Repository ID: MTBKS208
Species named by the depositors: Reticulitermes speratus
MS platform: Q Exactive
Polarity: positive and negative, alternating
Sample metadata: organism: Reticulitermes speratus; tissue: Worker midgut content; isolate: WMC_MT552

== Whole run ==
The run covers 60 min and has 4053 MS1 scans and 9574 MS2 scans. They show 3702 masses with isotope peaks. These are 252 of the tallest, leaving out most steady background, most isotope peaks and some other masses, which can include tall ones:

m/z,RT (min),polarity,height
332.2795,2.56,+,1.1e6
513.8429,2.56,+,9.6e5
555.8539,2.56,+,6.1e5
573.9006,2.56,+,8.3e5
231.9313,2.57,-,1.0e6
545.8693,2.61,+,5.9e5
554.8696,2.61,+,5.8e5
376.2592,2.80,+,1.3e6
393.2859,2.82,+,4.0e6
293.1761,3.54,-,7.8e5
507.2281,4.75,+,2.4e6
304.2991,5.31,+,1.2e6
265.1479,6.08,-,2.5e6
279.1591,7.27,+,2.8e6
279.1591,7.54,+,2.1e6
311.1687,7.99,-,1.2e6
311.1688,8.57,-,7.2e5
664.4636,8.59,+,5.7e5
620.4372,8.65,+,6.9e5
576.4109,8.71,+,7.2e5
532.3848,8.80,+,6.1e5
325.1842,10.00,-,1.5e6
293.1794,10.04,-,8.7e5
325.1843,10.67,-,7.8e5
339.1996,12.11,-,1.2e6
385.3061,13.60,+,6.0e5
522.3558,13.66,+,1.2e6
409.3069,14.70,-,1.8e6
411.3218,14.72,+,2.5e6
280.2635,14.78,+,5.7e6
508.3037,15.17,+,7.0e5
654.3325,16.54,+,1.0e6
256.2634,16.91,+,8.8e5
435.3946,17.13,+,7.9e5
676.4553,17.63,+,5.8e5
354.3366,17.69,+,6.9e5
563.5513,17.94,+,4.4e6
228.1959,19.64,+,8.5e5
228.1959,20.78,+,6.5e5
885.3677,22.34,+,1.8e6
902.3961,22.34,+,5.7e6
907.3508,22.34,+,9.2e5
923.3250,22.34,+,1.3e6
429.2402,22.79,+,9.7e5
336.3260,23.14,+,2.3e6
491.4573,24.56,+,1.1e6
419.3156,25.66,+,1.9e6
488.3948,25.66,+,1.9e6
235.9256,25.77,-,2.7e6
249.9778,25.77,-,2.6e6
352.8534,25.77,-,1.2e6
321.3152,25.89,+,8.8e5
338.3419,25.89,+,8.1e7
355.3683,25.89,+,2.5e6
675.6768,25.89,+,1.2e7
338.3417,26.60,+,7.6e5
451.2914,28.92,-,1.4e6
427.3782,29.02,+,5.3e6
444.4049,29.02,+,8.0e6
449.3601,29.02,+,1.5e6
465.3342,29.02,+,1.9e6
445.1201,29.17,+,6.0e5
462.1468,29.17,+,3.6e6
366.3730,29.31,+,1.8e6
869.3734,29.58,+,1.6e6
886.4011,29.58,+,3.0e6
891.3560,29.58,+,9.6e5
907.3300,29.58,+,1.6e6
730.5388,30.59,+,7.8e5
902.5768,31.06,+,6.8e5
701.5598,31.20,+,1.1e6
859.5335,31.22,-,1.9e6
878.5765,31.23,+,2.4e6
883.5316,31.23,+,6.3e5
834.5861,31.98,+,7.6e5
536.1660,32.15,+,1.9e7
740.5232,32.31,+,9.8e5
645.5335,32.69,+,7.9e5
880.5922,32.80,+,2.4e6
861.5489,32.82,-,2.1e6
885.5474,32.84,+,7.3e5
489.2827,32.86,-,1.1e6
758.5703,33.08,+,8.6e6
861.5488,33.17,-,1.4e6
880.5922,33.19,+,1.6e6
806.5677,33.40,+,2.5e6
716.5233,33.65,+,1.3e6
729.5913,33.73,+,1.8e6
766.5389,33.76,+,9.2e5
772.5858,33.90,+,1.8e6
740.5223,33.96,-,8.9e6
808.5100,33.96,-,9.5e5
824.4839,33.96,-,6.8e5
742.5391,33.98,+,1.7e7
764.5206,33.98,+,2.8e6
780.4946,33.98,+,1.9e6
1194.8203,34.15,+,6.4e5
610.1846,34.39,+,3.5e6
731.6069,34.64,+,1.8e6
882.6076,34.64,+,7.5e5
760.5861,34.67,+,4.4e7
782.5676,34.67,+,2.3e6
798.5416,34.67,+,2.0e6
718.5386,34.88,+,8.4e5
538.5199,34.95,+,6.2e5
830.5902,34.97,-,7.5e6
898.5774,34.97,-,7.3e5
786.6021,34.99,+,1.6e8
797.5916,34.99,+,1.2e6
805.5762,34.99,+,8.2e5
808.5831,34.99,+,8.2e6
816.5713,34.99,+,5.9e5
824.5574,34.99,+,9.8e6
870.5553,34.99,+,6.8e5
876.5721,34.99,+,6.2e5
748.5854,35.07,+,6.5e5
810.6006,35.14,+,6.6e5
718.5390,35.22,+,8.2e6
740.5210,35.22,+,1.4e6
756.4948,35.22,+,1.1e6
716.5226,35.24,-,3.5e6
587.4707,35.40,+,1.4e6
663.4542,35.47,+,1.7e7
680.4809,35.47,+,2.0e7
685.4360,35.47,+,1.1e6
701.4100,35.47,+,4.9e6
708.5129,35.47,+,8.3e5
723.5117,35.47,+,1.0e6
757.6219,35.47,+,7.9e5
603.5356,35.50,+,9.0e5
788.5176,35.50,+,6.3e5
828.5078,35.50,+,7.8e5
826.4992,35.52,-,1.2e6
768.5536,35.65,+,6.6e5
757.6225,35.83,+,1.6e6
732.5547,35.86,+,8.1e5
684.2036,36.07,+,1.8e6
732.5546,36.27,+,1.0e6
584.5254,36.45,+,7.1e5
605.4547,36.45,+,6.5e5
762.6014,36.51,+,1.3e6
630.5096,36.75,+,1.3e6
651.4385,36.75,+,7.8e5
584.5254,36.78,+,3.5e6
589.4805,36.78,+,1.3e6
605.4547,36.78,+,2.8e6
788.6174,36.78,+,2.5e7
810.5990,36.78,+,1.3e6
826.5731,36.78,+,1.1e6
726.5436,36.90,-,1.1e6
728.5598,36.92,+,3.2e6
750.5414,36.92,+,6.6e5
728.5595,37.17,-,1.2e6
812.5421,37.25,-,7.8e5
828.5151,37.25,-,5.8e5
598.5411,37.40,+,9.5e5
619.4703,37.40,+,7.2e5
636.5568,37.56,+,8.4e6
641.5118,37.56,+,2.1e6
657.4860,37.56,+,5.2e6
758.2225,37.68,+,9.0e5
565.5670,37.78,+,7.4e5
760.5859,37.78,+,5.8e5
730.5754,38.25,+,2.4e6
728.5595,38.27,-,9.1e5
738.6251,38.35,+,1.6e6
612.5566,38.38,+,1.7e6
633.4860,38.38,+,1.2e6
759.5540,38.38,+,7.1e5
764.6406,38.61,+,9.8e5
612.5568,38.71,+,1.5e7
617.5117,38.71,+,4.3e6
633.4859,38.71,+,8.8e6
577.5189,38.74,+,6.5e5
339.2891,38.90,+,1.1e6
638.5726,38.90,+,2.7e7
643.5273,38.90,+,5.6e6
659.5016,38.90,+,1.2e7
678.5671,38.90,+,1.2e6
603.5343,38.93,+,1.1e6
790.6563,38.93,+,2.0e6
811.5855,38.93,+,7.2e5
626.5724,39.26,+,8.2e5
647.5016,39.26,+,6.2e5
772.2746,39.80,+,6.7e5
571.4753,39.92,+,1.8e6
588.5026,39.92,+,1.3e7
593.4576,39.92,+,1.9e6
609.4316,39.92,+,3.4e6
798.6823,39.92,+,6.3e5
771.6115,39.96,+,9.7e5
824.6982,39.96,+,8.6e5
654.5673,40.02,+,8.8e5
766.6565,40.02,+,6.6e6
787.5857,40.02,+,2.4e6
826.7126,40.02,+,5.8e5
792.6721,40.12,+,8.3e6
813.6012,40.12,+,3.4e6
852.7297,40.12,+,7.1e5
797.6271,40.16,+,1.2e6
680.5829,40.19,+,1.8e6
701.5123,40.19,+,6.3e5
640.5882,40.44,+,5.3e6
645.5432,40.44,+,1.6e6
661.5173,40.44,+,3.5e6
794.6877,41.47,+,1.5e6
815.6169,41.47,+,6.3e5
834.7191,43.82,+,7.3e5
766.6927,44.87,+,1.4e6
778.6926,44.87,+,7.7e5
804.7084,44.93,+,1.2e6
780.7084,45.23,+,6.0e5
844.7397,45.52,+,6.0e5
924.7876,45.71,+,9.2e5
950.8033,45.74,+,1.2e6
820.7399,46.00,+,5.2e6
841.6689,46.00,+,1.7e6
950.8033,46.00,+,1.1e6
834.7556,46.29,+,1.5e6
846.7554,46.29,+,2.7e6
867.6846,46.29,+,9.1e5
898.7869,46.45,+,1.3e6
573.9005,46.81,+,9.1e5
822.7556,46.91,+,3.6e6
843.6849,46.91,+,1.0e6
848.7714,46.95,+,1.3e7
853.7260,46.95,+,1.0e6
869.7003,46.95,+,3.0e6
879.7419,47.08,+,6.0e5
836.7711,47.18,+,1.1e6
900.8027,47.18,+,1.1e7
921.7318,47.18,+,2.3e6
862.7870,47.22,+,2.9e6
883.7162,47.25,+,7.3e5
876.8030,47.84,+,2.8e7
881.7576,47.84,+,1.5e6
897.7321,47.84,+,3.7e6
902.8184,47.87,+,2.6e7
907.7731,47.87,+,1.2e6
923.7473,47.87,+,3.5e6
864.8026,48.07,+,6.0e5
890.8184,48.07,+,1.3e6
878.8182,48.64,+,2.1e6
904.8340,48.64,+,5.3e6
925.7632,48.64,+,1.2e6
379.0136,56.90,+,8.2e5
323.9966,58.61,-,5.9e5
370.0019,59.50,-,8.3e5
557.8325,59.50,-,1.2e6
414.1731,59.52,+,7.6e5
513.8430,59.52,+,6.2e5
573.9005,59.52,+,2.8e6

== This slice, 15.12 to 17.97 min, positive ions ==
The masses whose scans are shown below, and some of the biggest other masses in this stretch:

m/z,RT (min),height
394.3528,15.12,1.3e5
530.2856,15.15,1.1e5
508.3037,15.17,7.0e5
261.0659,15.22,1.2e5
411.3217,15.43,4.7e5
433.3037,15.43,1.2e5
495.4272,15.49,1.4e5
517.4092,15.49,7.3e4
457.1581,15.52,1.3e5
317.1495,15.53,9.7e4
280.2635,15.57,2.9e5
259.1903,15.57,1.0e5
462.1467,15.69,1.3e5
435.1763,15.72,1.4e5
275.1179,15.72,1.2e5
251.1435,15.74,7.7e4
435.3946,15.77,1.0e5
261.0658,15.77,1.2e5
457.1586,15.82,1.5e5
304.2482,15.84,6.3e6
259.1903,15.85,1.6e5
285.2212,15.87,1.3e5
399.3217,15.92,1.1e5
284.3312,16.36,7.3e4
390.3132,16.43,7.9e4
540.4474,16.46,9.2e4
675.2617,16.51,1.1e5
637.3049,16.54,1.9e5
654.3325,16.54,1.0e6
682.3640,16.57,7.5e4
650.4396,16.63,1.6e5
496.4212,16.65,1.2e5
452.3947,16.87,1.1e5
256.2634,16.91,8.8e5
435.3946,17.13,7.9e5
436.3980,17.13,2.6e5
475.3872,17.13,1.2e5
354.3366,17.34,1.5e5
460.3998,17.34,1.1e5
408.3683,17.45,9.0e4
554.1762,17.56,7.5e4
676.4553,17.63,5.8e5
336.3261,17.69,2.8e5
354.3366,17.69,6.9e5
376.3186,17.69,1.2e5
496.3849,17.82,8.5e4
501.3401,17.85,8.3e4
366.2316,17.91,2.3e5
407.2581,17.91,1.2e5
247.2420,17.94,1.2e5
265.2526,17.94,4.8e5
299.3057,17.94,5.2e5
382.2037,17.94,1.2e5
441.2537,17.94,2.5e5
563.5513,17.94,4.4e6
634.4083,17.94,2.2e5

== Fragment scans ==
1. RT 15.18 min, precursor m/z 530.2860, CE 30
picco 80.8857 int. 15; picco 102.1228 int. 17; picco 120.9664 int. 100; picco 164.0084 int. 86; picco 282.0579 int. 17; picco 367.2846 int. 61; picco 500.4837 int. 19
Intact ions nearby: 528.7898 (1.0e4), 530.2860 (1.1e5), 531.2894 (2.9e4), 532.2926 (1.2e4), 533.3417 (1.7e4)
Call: The ion is C24H46NNaO8P+. This scan alone may not settle the call.

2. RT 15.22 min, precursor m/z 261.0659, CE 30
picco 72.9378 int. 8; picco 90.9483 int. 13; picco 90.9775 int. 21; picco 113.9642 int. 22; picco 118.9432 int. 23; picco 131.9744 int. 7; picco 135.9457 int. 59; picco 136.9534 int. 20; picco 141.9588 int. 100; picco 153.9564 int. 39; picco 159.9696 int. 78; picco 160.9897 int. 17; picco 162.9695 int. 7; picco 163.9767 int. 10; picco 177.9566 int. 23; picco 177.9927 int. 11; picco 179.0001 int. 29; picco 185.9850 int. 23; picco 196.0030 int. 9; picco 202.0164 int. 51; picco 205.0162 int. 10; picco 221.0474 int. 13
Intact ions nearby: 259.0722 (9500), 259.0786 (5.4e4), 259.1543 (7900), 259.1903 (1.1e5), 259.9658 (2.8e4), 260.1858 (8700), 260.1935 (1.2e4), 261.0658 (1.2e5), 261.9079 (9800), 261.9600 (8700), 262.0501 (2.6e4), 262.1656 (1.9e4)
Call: Reads as iron adduct ion (FeC9H19NO4+). Estimated probability 0.83.

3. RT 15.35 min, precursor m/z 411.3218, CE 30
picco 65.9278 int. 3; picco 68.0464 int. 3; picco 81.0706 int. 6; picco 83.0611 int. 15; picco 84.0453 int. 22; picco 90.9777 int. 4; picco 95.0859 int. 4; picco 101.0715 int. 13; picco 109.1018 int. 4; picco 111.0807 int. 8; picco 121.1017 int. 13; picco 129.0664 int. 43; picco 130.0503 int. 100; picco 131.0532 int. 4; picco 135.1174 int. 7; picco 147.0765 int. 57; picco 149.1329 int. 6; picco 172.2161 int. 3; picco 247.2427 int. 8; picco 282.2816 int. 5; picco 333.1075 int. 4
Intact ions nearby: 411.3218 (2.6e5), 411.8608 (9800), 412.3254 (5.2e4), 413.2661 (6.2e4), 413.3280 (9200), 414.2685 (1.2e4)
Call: Tentatively the lipid FA 18:1 amide of glutamine (C23H42N2O4, [M+H]+). Estimated probability 0.53.
Peaks:
- 247.2427 C18H31+
- 149.1329 C11H17+
- 147.0765 C5H11N2O3+
- 135.1174 C10H15+
- 130.0503 C5H8NO3+
- 129.0664 C5H9N2O2+
- 121.1017 C9H13+
- 111.0807 C7H11O+
- 101.0715 C4H9N2O+
- 95.0859 C7H11+
- 84.0453 C4H6NO+
- 83.0611 C4H7N2+
- 81.0706 C6H9+

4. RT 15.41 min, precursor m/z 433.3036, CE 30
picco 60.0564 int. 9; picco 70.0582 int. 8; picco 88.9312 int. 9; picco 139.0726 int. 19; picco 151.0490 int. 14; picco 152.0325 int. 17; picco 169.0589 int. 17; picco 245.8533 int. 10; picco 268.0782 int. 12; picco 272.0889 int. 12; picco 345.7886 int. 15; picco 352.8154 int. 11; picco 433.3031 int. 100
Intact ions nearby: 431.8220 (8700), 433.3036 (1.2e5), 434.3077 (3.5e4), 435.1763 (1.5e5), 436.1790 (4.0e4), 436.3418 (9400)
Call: Appears at about the same time as scan 3, and the two masses fit one molecule, C23H42N2O4, as [M+H]+ there and [M+Na]+ here. So this ion is probably C23H42N2NaO4+.

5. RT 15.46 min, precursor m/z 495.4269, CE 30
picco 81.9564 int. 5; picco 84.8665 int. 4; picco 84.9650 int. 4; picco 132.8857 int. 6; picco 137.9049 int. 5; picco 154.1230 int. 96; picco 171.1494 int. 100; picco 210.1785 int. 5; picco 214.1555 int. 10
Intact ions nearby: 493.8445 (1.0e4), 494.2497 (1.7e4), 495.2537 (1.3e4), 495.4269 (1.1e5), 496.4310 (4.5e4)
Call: Ion formula probably C28H55N4O3+. Estimated probability 0.68.
Peaks:
- 214.1555 C10H20N3O2+
- 171.1494 C9H19N2O+
- 154.1230 C9H16NO+

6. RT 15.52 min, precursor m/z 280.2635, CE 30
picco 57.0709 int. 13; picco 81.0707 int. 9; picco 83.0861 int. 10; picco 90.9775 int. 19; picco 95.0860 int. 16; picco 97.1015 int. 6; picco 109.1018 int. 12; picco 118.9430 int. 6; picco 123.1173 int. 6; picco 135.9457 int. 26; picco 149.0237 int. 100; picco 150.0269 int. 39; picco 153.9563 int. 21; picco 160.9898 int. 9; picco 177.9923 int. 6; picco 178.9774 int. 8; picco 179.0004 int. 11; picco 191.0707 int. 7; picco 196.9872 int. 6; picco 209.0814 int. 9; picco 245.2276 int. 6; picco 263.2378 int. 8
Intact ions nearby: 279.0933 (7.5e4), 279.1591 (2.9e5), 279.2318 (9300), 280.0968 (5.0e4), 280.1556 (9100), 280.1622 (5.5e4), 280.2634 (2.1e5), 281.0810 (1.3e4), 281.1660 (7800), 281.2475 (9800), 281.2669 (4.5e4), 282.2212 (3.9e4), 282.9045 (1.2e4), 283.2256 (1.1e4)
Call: Ion formula probably C18H34NO+. This spectrum alone may not be enough to confirm it. Much of the strong signal is not assigned to this ion.

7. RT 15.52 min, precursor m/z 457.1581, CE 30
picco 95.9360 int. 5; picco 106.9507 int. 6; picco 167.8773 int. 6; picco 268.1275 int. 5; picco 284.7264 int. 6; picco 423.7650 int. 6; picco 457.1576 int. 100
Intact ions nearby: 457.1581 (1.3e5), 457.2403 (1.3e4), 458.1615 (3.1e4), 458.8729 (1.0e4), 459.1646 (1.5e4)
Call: The ion is C21H26N2NaO8+. This ion alone may not settle the call.

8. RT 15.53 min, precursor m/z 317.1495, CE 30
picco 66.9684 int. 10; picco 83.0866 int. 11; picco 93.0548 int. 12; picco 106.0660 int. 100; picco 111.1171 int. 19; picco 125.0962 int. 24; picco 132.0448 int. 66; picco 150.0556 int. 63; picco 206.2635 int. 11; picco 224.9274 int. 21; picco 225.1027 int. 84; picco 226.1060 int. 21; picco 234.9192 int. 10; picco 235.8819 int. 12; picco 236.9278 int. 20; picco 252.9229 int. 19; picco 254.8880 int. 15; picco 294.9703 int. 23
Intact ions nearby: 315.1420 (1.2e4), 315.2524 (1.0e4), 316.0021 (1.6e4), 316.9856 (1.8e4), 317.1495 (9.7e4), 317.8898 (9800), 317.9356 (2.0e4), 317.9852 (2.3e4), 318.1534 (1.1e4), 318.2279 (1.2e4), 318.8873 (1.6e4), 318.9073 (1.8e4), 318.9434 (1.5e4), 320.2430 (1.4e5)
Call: Ion formula probably C17H21N2O4+. This scan alone may not settle the call. Estimated probability 0.79.
Peaks:
- 225.1027 C14H13N2O+
- 150.0556 C8H8NO2+
- 132.0448 C8H6NO+
- 125.0962 C8H13O+
- 111.1171 C8H15+
- 106.0660 C7H8N+
- 93.0548 C3H9O3+
- 83.0866 C6H11+
Structure candidates for C17H20N2O4 [M+H]+, most likely first:
- Nc1ccc(Cc2ccc(NC(=O)OCC(O)CO)cc2)cc1 (in silico): 0.13
- other: 0.87

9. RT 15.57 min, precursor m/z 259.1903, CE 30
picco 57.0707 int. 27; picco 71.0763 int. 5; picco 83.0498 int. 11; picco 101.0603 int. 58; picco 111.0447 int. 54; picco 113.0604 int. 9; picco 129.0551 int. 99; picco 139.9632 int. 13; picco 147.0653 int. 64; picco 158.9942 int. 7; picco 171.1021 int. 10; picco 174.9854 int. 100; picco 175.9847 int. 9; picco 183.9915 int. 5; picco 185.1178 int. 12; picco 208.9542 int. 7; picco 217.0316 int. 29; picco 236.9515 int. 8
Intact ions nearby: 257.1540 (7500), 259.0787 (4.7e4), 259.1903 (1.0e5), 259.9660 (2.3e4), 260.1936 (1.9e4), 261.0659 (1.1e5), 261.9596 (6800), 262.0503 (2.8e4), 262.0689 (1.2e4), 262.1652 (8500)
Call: [M+H]+ of C14H26O4; best candidate, uncertain: dibutyladipate, CCCCOC(=O)CCCCC(=O)OCCCC. Estimated probability 0.54. Class: Fatty Acyls.
Peaks:
- 185.1178 C10H17O3+
- 171.1021 C9H15O3+
- 147.0653 C6H11O4+
- 129.0551 C6H9O3+
- 113.0604 C6H9O2+
- 111.0447 C6H7O2+
- 101.0603 C5H9O2+
- 83.0498 C5H7O+
- 57.0707 C4H9+
Structure candidates for C14H26O4 [M+H]+, most likely first:
- dibutyladipate, CCCCOC(=O)CCCCC(=O)OCCCC: 0.54
- Diisobutyl adipate, CC(C)COC(=O)CCCCC(=O)OCC(C)C: 0.19
- other: 0.27

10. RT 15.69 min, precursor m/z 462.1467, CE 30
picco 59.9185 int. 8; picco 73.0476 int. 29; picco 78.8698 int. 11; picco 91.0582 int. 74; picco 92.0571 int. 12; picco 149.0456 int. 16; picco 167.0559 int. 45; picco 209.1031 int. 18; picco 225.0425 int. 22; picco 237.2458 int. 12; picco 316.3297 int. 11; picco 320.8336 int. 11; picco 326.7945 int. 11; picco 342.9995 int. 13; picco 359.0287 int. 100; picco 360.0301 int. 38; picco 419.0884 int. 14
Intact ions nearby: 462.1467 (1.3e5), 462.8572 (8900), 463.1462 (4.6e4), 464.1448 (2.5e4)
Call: Reads as siloxane background ion. Estimated probability 0.95.

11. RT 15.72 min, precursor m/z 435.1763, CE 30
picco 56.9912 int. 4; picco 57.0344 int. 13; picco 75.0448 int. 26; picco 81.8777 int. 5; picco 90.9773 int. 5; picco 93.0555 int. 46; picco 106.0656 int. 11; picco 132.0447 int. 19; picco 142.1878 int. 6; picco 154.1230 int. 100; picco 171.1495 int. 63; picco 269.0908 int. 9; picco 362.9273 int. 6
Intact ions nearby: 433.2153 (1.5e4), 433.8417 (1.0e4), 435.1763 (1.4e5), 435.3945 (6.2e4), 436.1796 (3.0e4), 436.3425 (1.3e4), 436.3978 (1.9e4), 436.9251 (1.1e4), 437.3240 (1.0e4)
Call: Ion formula probably C21H27N2O8+. This ion alone may not settle the call. Estimated probability 0.86.
Peaks:
- 171.1495 C9H19N2O+
- 154.1230 C9H16NO+
- 132.0447 C8H6NO+
- 106.0656 C7H8N+
- 93.0555 C3H9O3+
- 75.0448 C3H7O2+
- 57.0344 C3H5O+

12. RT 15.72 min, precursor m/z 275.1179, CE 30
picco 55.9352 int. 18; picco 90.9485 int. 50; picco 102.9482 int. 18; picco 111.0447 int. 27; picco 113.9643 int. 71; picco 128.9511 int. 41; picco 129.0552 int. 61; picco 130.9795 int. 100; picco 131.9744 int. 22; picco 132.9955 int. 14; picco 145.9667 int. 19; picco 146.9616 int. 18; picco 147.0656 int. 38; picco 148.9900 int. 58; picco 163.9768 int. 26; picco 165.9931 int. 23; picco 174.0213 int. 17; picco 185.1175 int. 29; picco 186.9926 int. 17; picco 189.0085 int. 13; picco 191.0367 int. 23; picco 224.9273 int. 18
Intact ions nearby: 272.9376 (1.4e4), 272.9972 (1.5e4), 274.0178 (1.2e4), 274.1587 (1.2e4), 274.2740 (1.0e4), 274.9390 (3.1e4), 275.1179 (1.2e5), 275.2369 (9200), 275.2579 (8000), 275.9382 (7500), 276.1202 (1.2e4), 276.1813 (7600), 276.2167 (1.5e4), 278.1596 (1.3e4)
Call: Reads as iron adduct ion (FeC11H25NO3+). Estimated probability 0.91.

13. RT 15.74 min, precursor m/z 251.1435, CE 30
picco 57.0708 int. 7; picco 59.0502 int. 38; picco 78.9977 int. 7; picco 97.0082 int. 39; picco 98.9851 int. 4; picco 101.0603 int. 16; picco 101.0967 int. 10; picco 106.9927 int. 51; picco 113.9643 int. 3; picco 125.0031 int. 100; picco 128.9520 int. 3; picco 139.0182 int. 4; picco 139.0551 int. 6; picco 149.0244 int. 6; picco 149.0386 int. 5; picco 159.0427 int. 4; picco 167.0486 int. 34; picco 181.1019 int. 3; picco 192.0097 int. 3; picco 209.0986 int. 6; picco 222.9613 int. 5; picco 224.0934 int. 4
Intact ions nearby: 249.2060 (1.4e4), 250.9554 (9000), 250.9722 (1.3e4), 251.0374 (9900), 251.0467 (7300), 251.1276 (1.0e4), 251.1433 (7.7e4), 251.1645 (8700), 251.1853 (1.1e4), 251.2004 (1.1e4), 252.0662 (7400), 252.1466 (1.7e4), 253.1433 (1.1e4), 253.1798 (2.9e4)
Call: Not annotated. The spectrum may be mixed.

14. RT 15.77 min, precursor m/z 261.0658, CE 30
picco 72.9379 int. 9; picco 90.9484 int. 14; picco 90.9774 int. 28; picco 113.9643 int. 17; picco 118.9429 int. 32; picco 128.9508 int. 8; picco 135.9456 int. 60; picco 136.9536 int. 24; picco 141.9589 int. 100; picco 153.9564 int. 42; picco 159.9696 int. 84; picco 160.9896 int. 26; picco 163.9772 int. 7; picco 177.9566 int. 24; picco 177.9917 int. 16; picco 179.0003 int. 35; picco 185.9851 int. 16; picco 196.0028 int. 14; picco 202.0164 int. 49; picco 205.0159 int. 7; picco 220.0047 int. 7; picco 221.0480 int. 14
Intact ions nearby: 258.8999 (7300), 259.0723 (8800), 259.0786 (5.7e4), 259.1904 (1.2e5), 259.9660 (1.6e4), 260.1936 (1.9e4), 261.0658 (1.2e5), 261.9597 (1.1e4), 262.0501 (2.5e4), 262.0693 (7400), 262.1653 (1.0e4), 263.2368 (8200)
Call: Reads as iron adduct ion (FeC9H19NO4+). Estimated probability 0.83.

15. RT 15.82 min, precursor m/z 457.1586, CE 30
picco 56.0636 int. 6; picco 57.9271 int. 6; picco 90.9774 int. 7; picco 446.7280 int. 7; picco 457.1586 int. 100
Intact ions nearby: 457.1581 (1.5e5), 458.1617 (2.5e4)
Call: The ion is C21H26N2NaO8+. This ion alone may not settle the call.

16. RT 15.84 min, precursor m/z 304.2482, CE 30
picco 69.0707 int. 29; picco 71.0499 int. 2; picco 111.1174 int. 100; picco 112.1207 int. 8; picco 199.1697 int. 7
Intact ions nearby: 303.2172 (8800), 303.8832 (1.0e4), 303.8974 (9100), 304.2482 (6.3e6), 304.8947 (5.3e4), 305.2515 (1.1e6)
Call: [M+NH4]+ of C16H30O4, probably 2,2,4-Trimethyl-1,3-pentadienol diisobutyrate, CC(C)C(=O)OCC(C)(C)C(OC(=O)C(C)C)C(C)C. Estimated probability 0.87. Class: Carboxylic acids and derivatives.
Peaks:
- 199.1697 C12H23O2+
- 111.1174 C8H15+
- 69.0707 C5H9+
Structure candidates for C16H30O4 [M+NH4]+, most likely first:
- 2,2,4-Trimethyl-1,3-pentadienol diisobutyrate, CC(C)C(=O)OCC(C)(C)C(OC(=O)C(C)C)C(C)C: 0.87
- (3-butanoyloxy-2,2,4-trimethylpentyl) butanoate, CCCC(=O)OCC(C)(C)C(OC(=O)CCC)C(C)C: 0.04
- other: 0.09

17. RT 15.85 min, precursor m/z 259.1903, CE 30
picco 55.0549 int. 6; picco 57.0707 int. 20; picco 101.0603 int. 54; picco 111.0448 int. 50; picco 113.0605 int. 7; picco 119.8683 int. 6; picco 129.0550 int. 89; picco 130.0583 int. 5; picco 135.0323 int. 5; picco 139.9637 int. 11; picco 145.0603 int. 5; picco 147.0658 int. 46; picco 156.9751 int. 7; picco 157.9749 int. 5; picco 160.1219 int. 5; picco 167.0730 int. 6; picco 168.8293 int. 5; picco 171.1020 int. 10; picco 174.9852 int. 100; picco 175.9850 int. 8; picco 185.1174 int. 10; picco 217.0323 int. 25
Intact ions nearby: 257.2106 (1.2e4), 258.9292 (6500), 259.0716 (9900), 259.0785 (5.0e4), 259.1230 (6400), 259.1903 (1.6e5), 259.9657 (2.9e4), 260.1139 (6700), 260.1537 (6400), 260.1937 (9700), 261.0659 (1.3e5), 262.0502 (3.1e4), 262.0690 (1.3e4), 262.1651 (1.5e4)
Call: [M+H]+ of C14H26O4; best candidate, uncertain: dibutyladipate, CCCCOC(=O)CCCCC(=O)OCCCC. Estimated probability 0.54. Class: Fatty Acyls.
Peaks:
- 185.1174 C10H17O3+
- 171.1020 C9H15O3+
- 147.0658 C6H11O4+
- 129.0550 C6H9O3+
- 113.0605 C6H9O2+
- 111.0448 C6H7O2+
- 101.0603 C5H9O2+
- 57.0707 C4H9+
- 55.0549 C4H7+
Structure candidates for C14H26O4 [M+H]+, most likely first:
- dibutyladipate, CCCCOC(=O)CCCCC(=O)OCCCC: 0.54
- Diisobutyl adipate, CC(C)COC(=O)CCCCC(=O)OCC(C)C: 0.19
- other: 0.27

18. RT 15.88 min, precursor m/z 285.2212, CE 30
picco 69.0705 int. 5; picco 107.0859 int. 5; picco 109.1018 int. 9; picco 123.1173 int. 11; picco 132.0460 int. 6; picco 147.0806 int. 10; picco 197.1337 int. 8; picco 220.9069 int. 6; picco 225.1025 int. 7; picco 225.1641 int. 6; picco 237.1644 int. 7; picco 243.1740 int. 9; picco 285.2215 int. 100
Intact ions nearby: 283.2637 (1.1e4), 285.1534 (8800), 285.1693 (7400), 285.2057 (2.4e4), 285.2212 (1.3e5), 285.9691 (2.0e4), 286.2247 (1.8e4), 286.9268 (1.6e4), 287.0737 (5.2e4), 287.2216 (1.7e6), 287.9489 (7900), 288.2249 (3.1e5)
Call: Ion formula probably C20H29O+. Estimated probability 0.82.
Peaks:
- 285.2215 precursor
- 237.1644 C18H21+
- 225.1641 C17H21+
- 197.1337 C15H17+
- 147.0806 C10H11O+
- 123.1173 C9H15+
- 109.1018 C8H13+
- 107.0859 C8H11+
- 69.0705 C5H9+
Structure candidates for C20H28O [M+H]+, most likely first:
- 7-Dehydroabietanone, CC(C)c1ccc2c(c1)C(=O)CC1C(C)(C)CCCC21C: 0.10
- Cc1c(C(C)C)ccc2c1C(=O)CC1C(C)CCCC21C: 0.05
- other: 0.85

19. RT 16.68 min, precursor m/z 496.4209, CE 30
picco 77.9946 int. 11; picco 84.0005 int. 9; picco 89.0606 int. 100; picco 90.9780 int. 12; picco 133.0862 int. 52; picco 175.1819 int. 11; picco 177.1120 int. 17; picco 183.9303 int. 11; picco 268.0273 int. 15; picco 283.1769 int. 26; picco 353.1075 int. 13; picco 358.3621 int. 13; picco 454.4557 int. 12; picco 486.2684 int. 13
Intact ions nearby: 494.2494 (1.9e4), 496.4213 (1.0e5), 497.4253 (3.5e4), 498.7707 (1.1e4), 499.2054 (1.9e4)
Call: Ion formula probably C26H58NO7+. This spectrum alone may not be enough to confirm it. Estimated probability 0.82.
Peaks:
- 283.1769 C12H27O7+
Structure candidates for C26H54O7 [M+NH4]+, most likely first:
- 3,6,9,12,15,18-Hexaoxadotriacontan-1-ol, CCCCCCCCCCCCCCOCCOCCOCCOCCOCCOCCO: 0.27
- other: 0.73

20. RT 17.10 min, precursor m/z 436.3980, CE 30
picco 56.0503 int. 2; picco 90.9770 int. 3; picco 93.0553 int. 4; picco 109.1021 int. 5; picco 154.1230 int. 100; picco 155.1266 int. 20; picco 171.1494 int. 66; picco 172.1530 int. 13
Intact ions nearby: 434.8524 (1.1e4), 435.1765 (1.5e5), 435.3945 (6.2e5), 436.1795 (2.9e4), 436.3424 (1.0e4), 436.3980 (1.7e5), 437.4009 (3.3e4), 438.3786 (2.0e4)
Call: The ion is C27H51N2O2+. The selected precursor is its M+1 isotope peak. Estimated probability 0.98.

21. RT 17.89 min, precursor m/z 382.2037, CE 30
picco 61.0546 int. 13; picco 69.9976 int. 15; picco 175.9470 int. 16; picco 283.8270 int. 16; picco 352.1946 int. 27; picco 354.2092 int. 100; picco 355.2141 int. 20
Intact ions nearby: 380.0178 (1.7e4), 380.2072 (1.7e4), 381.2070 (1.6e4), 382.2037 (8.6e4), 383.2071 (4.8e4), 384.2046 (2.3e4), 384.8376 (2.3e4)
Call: Neutral losses: CO to 354.2092, CH2O to 352.1946.

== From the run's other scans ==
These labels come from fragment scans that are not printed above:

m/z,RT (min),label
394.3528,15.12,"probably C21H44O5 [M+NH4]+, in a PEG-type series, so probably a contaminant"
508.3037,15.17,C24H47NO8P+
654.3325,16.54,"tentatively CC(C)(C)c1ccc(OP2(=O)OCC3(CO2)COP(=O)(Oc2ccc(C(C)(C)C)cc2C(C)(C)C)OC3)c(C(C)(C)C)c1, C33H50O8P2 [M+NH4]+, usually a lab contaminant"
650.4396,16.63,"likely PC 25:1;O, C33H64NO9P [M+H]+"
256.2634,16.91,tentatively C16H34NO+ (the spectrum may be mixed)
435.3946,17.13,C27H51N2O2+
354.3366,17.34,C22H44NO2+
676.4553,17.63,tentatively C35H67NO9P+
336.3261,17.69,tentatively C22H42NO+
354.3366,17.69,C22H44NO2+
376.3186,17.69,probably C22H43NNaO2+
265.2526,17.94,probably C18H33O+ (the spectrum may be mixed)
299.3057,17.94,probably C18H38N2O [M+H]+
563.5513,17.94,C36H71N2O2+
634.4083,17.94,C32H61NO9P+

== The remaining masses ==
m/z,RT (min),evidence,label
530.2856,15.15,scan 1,probably C24H46NNaO8P+
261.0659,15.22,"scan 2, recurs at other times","probably an iron adduct ion (perhaps background, or a peak's tail)"
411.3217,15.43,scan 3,"tentatively FA 18:1 amide of glutamine, C23H42N2O4 [M+H]+"
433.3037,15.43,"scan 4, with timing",probably [M+Na]+ of the molecule that gives 411.3217 (tentatively FA 18:1 amide of glutamine)
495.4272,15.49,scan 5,tentatively C28H55N4O3+
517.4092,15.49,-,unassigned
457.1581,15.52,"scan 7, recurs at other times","probably C21H26N2NaO8+ (perhaps background, or a peak's tail)"
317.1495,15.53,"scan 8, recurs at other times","tentatively C17H21N2O4+ (perhaps background, or a peak's tail)"
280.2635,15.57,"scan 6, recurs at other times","tentatively C18H34NO+ (the spectrum may be mixed) (perhaps background, or a peak's tail)"
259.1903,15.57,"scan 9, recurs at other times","tentatively dibutyladipate, C14H26O4 [M+H]+, usually a lab contaminant (perhaps background, or a peak's tail)"
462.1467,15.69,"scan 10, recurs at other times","probably a siloxane background ion (perhaps background, or a peak's tail)"
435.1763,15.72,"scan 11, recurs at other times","tentatively C21H27N2O8+ (perhaps background, or a peak's tail)"
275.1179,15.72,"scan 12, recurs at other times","probably an iron adduct ion (perhaps background, or a peak's tail)"
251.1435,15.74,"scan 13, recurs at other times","unassigned (perhaps background, or a peak's tail)"
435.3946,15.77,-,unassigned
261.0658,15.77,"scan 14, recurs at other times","probably an iron adduct ion (perhaps background, or a peak's tail)"
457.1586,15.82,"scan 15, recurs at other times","probably C21H26N2NaO8+ (perhaps background, or a peak's tail)"
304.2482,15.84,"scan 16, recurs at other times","likely 2,2,4-Trimethyl-1,3-pentadienol diisobutyrate, C16H30O4 [M+NH4]+, usually a lab contaminant (perhaps background, or a peak's tail)"
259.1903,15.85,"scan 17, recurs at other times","tentatively dibutyladipate, C14H26O4 [M+H]+, usually a lab contaminant (perhaps background, or a peak's tail)"
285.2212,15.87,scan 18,tentatively C20H29O+
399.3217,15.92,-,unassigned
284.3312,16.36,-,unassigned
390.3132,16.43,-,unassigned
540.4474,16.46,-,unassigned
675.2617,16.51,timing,"probably [M+K]+ of the molecule that gives 654.3325 (C33H50O8P2), usually a lab contaminant"
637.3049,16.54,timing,"probably [M+H]+ of the molecule that gives 654.3325 (C33H50O8P2), usually a lab contaminant"
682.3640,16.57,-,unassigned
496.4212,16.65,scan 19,tentatively C26H58NO7+
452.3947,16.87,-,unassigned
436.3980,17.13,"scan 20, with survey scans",probably an isotope peak of 435.3946
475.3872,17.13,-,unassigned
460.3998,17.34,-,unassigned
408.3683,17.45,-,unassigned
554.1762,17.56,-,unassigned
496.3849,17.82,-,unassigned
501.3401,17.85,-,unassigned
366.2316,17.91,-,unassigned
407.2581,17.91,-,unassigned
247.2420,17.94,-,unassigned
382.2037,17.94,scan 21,unassigned
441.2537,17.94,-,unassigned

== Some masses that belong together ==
- At 15.43 min, 2 masses probably come from one molecule, tentatively FA 18:1 amide of glutamine (C23H42N2O4): 411.3217 [M+H]+ and 433.3037 [M+Na]+.
- At 16.54 min, 3 masses probably come from one molecule, tentatively CC(C)(C)c1ccc(OP2(=O)OCC3(CO2)COP(=O)(Oc2ccc(C(C)(C)C)cc2C(C)(C)C)OC3)c(C(C)(C)C)c1 (C33H50O8P2), usually a lab contaminant: 654.3325 [M+NH4]+, 637.3049 [M+H]+ and 675.2617 [M+K]+.